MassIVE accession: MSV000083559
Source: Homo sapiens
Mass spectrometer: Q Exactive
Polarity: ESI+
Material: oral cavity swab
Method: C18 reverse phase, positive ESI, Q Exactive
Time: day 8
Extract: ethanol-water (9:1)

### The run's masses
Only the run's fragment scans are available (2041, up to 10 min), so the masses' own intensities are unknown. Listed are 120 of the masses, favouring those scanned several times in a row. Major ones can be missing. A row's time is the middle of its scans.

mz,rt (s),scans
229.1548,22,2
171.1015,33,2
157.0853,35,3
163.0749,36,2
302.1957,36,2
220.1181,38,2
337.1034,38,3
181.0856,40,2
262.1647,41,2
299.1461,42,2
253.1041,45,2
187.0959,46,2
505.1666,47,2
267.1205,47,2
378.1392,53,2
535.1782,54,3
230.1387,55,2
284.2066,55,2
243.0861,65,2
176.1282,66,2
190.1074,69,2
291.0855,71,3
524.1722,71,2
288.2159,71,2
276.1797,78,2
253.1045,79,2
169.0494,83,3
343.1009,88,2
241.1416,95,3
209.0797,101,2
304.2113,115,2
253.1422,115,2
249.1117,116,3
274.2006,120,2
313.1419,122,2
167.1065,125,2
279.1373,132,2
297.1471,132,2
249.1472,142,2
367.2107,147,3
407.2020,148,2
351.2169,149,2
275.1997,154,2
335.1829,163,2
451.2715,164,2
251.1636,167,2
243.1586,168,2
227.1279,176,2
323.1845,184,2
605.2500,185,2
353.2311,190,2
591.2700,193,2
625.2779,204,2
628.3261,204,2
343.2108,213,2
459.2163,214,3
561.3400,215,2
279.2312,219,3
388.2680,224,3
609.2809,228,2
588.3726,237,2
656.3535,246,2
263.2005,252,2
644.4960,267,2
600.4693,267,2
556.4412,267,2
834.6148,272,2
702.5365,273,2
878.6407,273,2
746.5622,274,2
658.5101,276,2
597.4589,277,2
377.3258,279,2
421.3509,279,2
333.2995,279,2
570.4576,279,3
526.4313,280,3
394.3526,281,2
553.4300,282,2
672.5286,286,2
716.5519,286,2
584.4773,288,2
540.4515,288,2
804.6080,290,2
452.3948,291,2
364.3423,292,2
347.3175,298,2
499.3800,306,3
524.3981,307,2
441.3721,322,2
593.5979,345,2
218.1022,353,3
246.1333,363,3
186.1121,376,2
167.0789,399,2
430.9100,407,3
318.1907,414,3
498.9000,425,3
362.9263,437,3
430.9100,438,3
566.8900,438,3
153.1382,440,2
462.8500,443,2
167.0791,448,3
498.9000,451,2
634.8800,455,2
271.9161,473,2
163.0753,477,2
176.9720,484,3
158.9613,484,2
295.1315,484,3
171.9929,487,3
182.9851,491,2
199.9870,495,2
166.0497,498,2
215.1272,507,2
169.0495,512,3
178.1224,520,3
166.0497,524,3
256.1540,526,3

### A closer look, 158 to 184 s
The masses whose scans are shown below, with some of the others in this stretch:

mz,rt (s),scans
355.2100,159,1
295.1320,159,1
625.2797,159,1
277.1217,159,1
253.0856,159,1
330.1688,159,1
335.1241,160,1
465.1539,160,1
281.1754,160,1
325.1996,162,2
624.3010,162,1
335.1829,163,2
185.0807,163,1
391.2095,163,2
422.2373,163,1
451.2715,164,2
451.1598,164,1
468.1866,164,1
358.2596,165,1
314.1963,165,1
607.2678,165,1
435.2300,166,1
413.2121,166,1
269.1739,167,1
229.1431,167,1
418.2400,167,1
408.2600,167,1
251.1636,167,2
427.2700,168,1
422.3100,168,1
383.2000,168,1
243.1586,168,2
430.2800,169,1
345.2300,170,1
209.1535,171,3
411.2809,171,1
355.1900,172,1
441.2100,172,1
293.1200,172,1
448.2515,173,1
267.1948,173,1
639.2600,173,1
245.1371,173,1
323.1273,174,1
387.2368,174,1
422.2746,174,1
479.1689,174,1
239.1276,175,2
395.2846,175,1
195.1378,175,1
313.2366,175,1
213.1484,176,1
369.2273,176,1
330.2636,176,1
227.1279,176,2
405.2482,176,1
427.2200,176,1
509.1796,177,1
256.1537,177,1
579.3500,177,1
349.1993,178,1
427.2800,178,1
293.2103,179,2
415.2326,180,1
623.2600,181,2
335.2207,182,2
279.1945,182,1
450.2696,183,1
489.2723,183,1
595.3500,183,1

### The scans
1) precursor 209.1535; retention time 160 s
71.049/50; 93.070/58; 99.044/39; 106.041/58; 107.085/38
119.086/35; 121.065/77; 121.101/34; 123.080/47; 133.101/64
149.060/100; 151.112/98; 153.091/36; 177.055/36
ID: Ion C13H21O2+, likely [M+H]+ of C13H20O2; structure open.
Peak assignments:
71.049 = C4H7O+
93.070 = C7H9+
99.044 = C5H7O2+
107.085 = C8H11+
119.086 = C9H11+ loss of C4H10O2
121.065 = C8H9O+ loss of C5H12O
133.101 = C10H13+ loss of C3H8O2
151.112 = C10H15O+ loss of C3H6O
153.091 = C9H13O2+ loss of C4H8

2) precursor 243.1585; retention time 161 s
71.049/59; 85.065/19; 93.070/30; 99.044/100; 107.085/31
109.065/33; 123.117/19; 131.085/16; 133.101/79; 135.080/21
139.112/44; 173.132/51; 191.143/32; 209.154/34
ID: Ion C13H23O4+, likely [M+H]+ of C13H22O4; structure open.
Peak assignments:
71.049 = C4H7O+
85.065 = C5H9O+
93.070 = C7H9+
99.044 = C5H7O2+
107.085 = C8H11+
109.065 = C7H9O+
123.117 = C9H15+
131.085 = C10H11+
133.101 = C10H13+
139.112 = C9H15O+

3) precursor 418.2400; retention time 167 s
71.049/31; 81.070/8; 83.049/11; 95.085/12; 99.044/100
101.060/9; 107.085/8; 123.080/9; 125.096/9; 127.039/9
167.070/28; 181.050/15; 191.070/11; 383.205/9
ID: Ion C20H36NO8+, likely [M+NH4]+ of C20H32O8; structure open.
Peak assignments:
71.049 = C4H7O+
81.070 = C6H9+
83.049 = C5H7O+
95.085 = C7H11+
99.044 = C5H7O2+
101.060 = C5H9O2+
107.085 = C8H11+
127.039 = C6H7O3+
167.070 = C9H11O3+
181.050 = C9H9O4+
191.070 = C11H11O3+
383.205 = C20H31O7+ loss of H2O + NH3

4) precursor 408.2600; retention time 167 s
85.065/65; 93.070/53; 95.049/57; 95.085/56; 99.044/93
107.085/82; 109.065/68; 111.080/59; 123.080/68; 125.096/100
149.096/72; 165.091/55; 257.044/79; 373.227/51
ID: Best ion formula, uncertain: C19H38NO8+.
Peak assignments:
85.065 = C5H9O+
93.070 = C7H9+
95.049 = C6H7O+
95.085 = C7H11+
99.044 = C5H7O2+
107.085 = C8H11+
109.065 = C7H9O+
111.080 = C7H11O+
149.096 = C10H13O+
165.091 = C10H13O2+

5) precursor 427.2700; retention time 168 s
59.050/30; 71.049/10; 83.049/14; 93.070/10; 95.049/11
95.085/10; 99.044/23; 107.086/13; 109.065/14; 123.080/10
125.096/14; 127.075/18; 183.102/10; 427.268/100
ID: Best ion formula, uncertain: C21H40NaO7+. Another ion of the same compound would help confirm this.
Peak assignments:
59.050 = C3H7O+
71.049 = C4H7O+
83.049 = C5H7O+
93.070 = C7H9+
95.049 = C6H7O+
95.085 = C7H11+
99.044 = C5H7O2+
107.086 = C8H11+
109.065 = C7H9O+
127.075 = C7H11O2+
183.102 = C10H15O3+
427.268 = precursor

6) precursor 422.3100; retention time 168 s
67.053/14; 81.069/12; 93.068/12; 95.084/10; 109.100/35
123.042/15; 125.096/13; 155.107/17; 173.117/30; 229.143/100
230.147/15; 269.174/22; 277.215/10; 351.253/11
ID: Best ion formula, uncertain: C21H44NO7+. Another ion of the same compound would help confirm this.
Peak assignments:
67.053 = C5H7+
81.069 = C6H9+
155.107 = C9H15O2+
173.117 = C9H17O3+
229.143 = C12H21O4+
277.215 = C18H29O2+
351.253 = C21H35O4+

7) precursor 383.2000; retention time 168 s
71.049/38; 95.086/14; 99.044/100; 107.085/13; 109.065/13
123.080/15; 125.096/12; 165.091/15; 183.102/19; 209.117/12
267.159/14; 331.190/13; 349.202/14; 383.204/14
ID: Comes out with scan 3, and together they fit one molecule, C20H32O8, as [M+NH4]+ there and [M+H-H2O]+ here. Without that clue: Small ions: 107.085 C8H11+, 95.086 C7H11+. Formula candidates: C19H31N2O4S+, score 0.13.

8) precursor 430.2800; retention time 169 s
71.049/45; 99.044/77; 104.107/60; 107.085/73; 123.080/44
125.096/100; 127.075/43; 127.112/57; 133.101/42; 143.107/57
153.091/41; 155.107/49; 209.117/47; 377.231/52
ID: Ion formula C22H40NO7+; adduct and structure open.
Peak assignments:
71.049 = C4H7O+
99.044 = C5H7O2+
107.085 = C8H11+
127.075 = C7H11O2+
127.112 = C8H15O+
133.101 = C10H13+
143.107 = C8H15O2+
153.091 = C9H13O2+
155.107 = C9H15O2+
209.117 = C12H17O3+
377.231 = C22H33O5+ loss of 2 H2O + NH3

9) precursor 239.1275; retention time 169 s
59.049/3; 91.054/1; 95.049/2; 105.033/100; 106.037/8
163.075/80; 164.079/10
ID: Ion C13H19O4+, likely [M+H]+ of C13H18O4; structure open.
Peak assignments:
105.033 = C7H5O+
163.075 = C10H11O2+ loss of C3H8O2

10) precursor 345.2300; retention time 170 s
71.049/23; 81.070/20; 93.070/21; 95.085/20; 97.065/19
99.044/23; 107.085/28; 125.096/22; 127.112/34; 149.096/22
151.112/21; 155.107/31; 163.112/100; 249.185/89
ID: Ion formula C18H33O6+; adduct and structure open.
Peak assignments:
71.049 = C4H7O+
81.070 = C6H9+
93.070 = C7H9+
95.085 = C7H11+
97.065 = C6H9O+
99.044 = C5H7O2+
107.085 = C8H11+
127.112 = C8H15O+
149.096 = C10H13O+
151.112 = C10H15O+
155.107 = C9H15O2+
163.112 = C11H15O+
249.185 = C16H25O2+

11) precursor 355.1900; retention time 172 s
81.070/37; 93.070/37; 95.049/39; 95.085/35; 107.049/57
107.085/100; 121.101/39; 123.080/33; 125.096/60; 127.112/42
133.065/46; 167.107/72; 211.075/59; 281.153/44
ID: Best ion formula, uncertain: C22H27O4+.
Peak assignments:
81.070 = C6H9+
93.070 = C7H9+
95.049 = C6H7O+
95.085 = C7H11+
107.049 = C7H7O+
107.085 = C8H11+
127.112 = C8H15O+
133.065 = C9H9O+
167.107 = C10H15O2+
211.075 = C14H11O2+
281.153 = C19H21O2+ loss of C3H6O2

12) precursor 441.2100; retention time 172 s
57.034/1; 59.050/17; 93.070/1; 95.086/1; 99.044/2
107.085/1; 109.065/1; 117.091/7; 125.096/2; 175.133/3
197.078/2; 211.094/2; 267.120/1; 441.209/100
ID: Ion C20H34NaO9+, likely [M+Na]+ of C20H34O9; structure open.
Peak assignments:
57.034 = C3H5O+
59.050 = C3H7O+
93.070 = C7H9+
95.086 = C7H11+
99.044 = C5H7O2+
107.085 = C8H11+
109.065 = C7H9O+
117.091 = C6H13O2+
175.133 = C9H19O3+
197.078 = C8H14NaO4+
211.094 = C9H16NaO4+
267.120 = C12H20NaO5+
441.209 = precursor

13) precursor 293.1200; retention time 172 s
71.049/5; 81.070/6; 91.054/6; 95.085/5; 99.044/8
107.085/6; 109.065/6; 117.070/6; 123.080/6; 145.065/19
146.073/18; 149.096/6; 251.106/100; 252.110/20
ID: Ion formula C19H17O3+; adduct and structure open.
Peak assignments:
71.049 = C4H7O+
81.070 = C6H9+
91.054 = C7H7+
95.085 = C7H11+
99.044 = C5H7O2+
107.085 = C8H11+
109.065 = C7H9O+
117.070 = C9H9+
145.065 = C10H9O+
251.106 = C17H15O2+ loss of C2H2O

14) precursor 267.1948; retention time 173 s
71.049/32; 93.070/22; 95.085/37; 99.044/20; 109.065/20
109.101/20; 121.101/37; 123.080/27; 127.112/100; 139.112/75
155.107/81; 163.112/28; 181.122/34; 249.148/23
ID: Ion formula C16H27O3+; adduct and structure open.
Peak assignments:
71.049 = C4H7O+
93.070 = C7H9+
95.085 = C7H11+
99.044 = C5H7O2+
109.065 = C7H9O+
109.101 = C8H13+
127.112 = C8H15O+
139.112 = C9H15O+
155.107 = C9H15O2+
163.112 = C11H15O+
181.122 = C11H17O2+ loss of C5H10O

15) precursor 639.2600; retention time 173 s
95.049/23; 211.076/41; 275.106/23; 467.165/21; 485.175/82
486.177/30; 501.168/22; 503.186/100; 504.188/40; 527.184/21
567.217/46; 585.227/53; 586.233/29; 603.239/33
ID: Losses from the precursor: 2 H2O to 603.239, 3 H2O to 585.227.

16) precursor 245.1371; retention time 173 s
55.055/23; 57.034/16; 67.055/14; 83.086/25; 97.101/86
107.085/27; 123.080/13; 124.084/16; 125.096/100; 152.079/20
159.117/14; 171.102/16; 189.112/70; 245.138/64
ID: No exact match. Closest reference: Diethyl 2-methyl-3-oxosuccinate, CCOC(=O)C(=O)C(C)C(=O)OCC ([M+H]+ 203.0914), shifted by +42.0470 (+C3H6). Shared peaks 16, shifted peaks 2. Likely C12H20O5, observed as [M+H]+. The link is tentative.
Peak assignments:
55.055 = C4H7+
57.034 = C3H5O+
67.055 = C5H7+
83.086 = C6H11+
97.101 = C7H13+
107.085 = C8H11+
171.102 = C9H15O3+ loss of C3H6O2
189.112 = C9H17O4+ loss of C3H4O
245.138 = precursor

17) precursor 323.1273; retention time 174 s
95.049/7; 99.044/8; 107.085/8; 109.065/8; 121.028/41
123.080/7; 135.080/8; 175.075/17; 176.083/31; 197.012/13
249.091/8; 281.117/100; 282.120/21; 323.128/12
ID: Ion formula C20H19O4+; adduct and structure open.
Peak assignments:
95.049 = C6H7O+
99.044 = C5H7O2+
107.085 = C8H11+
109.065 = C7H9O+
121.028 = C7H5O2+
135.080 = C9H11O+
175.075 = C11H11O2+
249.091 = C17H13O2+ loss of C3H6O2
281.117 = C18H17O3+ loss of C2H2O
323.128 = precursor

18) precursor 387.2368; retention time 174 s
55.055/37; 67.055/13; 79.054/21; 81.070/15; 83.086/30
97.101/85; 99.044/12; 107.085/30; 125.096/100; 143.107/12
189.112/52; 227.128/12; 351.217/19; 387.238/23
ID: Ion formula C20H35O7+; adduct and structure open.
Peak assignments:
55.055 = C4H7+
67.055 = C5H7+
79.054 = C6H7+
81.070 = C6H9+
83.086 = C6H11+
97.101 = C7H13+
99.044 = C5H7O2+
107.085 = C8H11+
143.107 = C8H15O2+
189.112 = C9H17O4+
227.128 = C12H19O4+
351.217 = C20H31O5+ loss of 2 H2O
387.238 = precursor

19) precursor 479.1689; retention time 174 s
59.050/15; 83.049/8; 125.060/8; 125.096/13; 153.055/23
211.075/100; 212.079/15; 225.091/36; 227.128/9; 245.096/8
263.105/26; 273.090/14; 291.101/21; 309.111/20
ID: Small ions: 59.050 C3H7O+. Formula candidates: C27H27O8+, score 0.36.

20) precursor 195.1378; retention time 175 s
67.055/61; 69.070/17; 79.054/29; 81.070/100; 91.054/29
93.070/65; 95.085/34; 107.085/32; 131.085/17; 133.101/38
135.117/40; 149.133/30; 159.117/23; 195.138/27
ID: Ion formula C12H19O2+; adduct and structure open.
Peak assignments:
67.055 = C5H7+
69.070 = C5H9+
79.054 = C6H7+
81.070 = C6H9+
91.054 = C7H7+
93.070 = C7H9+
95.085 = C7H11+
107.085 = C8H11+ loss of C4H8O2
131.085 = C10H11+
133.101 = C10H13+ loss of C2H6O2
135.117 = C10H15+ loss of C2H4O2
149.133 = C11H17+ loss of CH2O2
159.117 = C12H15+ loss of 2 H2O
195.138 = precursor

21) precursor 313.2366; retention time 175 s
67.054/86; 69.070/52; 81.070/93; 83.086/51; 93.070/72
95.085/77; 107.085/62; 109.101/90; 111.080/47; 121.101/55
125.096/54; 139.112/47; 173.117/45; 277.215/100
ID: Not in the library, but it fragments like FA 18:2;O offset by +15.9949 = +O. 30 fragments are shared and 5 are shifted. Likely C18H32O4, observed as [M+H]+. Likely change: an extra oxygen (hydroxylated or oxidized form). The scaffold is a hypothesis.
Peak assignments:
67.054 = C5H7+
69.070 = C5H9+
81.070 = C6H9+
83.086 = C6H11+
93.070 = C7H9+
95.085 = C7H11+
107.085 = C8H11+
109.101 = C8H13+
111.080 = C7H11O+
139.112 = C9H15O+
277.215 = C18H29O2+ loss of 2 H2O

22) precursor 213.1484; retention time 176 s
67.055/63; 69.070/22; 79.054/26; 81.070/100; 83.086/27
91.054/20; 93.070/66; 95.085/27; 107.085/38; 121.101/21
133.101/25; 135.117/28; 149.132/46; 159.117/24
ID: Ion formula C12H21O3+; adduct and structure open.
Peak assignments:
67.055 = C5H7+
69.070 = C5H9+
79.054 = C6H7+
81.070 = C6H9+
83.086 = C6H11+
91.054 = C7H7+
93.070 = C7H9+
95.085 = C7H11+
107.085 = C8H11+
133.101 = C10H13+
135.117 = C10H15+ loss of C2H6O3
149.132 = C11H17+ loss of CH2O2 + H2O
159.117 = C12H15+ loss of 3 H2O

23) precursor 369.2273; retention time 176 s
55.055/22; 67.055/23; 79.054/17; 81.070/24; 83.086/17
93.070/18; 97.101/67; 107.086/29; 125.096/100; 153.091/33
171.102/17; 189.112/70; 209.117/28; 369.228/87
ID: Ion formula C20H33O6+; adduct and structure open.
Peak assignments:
55.055 = C4H7+
67.055 = C5H7+
79.054 = C6H7+
81.070 = C6H9+
83.086 = C6H11+
93.070 = C7H9+
97.101 = C7H13+
107.086 = C8H11+
153.091 = C9H13O2+
171.102 = C9H15O3+
189.112 = C9H17O4+
209.117 = C12H17O3+
369.228 = precursor

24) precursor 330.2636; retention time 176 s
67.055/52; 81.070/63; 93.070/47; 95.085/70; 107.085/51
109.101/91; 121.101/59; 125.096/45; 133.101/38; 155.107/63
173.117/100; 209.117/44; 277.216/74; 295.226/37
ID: Comes out with scan 21, and together they fit one molecule, C18H32O4, as [M+H]+ there and [M+NH4]+ here. That would make the ion C18H36NO4+.
Peak assignments:
67.055 = C5H7+
81.070 = C6H9+
93.070 = C7H9+
95.085 = C7H11+
107.085 = C8H11+
109.101 = C8H13+
133.101 = C10H13+
155.107 = C9H15O2+
173.117 = C9H17O3+
277.216 = C18H29O2+ loss of 2 H2O + NH3
295.226 = C18H31O3+ loss of H2O + NH3

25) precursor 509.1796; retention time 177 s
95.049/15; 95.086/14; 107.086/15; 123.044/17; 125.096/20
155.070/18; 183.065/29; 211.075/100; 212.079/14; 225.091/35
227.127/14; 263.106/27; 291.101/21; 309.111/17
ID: Small ions: 107.086 C8H11+, 95.086 C7H11+. Formula candidates: C28H29O9+, score 0.28.

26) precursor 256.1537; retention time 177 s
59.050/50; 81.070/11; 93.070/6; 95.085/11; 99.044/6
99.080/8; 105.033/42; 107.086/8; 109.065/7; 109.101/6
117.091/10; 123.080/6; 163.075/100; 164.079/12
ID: Elutes with scan 9, and the two masses fit one molecule, C13H18O4, as [M+H]+ there and [M+NH4]+ here. So this ion is probably C13H22NO4+.
Peak assignments:
59.050 = C3H7O+
81.070 = C6H9+
93.070 = C7H9+
95.085 = C7H11+
99.044 = C5H7O2+
99.080 = C6H11O+
105.033 = C7H5O+
107.086 = C8H11+
109.065 = C7H9O+
109.101 = C8H13+
117.091 = C6H13O2+
163.075 = C10H11O2+

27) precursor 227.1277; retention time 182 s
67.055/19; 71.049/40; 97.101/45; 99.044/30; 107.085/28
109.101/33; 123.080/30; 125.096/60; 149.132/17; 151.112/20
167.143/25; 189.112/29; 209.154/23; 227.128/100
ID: Comes out with scan 16, and together they fit one molecule, C12H20O5, as [M+H]+ there and [M+H-H2O]+ here. The ion is then C12H19O4+.
Peak assignments:
67.055 = C5H7+
71.049 = C4H7O+
97.101 = C7H13+
99.044 = C5H7O2+
107.085 = C8H11+
109.101 = C8H13+
149.132 = C11H17+ loss of CH2O4
151.112 = C10H15O+ loss of C2H4O3
189.112 = C9H17O4+ loss of C3H2
227.128 = precursor

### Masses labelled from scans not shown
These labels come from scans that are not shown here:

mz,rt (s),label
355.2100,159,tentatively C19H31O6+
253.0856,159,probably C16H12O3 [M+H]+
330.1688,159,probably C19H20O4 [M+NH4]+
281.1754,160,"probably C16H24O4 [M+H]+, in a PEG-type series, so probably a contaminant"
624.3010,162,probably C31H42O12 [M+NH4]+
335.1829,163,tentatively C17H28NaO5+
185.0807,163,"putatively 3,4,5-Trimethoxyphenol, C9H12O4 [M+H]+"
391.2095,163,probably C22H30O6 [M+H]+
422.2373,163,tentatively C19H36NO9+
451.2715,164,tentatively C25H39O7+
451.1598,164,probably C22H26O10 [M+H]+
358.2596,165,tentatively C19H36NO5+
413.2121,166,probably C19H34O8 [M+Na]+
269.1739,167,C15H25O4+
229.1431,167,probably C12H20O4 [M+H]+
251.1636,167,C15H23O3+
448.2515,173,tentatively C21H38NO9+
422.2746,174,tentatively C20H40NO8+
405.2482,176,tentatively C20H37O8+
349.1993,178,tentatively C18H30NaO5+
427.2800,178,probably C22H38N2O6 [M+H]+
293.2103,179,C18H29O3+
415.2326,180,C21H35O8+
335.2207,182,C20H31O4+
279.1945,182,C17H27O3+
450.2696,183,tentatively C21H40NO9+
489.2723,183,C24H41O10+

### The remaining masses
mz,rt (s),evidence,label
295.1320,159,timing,probably [M+H-H2O]+ of the molecule that gives 330.1688 (C19H20O4)
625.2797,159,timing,probably [2M+H]+ of the molecule that gives 330.1688 (C19H20O4)
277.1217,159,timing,probably [M+H-2H2O]+ of the molecule that gives 330.1688 (C19H20O4)
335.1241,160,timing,probably [M+Na]+ of the molecule that gives 330.1688 (C19H20O4)
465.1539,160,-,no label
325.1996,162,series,"probably a PEG-type polymer or detergent, one of a series 44.026 Da apart in neutral mass"
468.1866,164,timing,probably [M+NH4]+ of the molecule that gives 451.1598 (C22H26O10)
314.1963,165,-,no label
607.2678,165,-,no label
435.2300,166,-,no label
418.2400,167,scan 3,probably C20H32O8 [M+NH4]+
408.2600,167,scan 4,tentatively C19H38NO8+
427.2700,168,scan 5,tentatively C21H40NaO7+
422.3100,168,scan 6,tentatively C21H44NO7+
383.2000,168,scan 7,no label
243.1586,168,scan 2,probably C13H22O4 [M+H]+
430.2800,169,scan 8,C22H40NO7+
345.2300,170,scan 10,C18H33O6+
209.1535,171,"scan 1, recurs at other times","probably C13H20O2 [M+H]+ (perhaps background, or a peak's tail)"
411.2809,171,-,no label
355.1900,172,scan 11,tentatively C22H27O4+
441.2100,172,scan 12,probably C20H34O9 [M+Na]+
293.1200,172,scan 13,C19H17O3+
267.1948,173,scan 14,C16H27O3+
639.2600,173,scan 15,no label
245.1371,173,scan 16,probably C12H20O5 [M+H]+
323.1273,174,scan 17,C20H19O4+
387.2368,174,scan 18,C20H35O7+
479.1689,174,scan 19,no label
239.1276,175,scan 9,probably C13H18O4 [M+H]+
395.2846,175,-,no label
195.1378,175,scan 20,C12H19O2+
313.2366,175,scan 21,probably C18H32O4 [M+H]+
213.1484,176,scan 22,C12H21O3+
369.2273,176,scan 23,"C20H33O6+, in a PEG-type series, so probably a contaminant"
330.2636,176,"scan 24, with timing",probably [M+NH4]+ of the molecule that gives 313.2366 (C18H32O4)
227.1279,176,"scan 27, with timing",probably [M+H-H2O]+ of the molecule that gives 245.1371 (C12H20O5)
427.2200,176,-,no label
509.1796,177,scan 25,no label
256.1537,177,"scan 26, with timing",probably [M+NH4]+ of the molecule that gives 239.1276 (C13H18O4)
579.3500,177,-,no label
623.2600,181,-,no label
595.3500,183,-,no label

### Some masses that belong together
- At 159 s, 5 masses probably come from one molecule, C19H20O4: 330.1688 [M+NH4]+, 335.1241 [M+Na]+, 295.1320 [M+H-H2O]+, 277.1217 [M+H-2H2O]+ and 625.2797 [2M+H]+.
- At 164 s, 2 masses probably come from one molecule, C22H26O10: 451.1598 [M+H]+ and 468.1866 [M+NH4]+.
- At 173 s, 2 masses probably come from one molecule, C12H20O5: 245.1371 [M+H]+ and 227.1279 [M+H-H2O]+.
- At 175 s, 2 masses probably come from one molecule, C13H18O4: 239.1276 [M+H]+ and 256.1537 [M+NH4]+.
- At 175 s, 2 masses probably come from one molecule, C18H32O4: 313.2366 [M+H]+ and 330.2636 [M+NH4]+.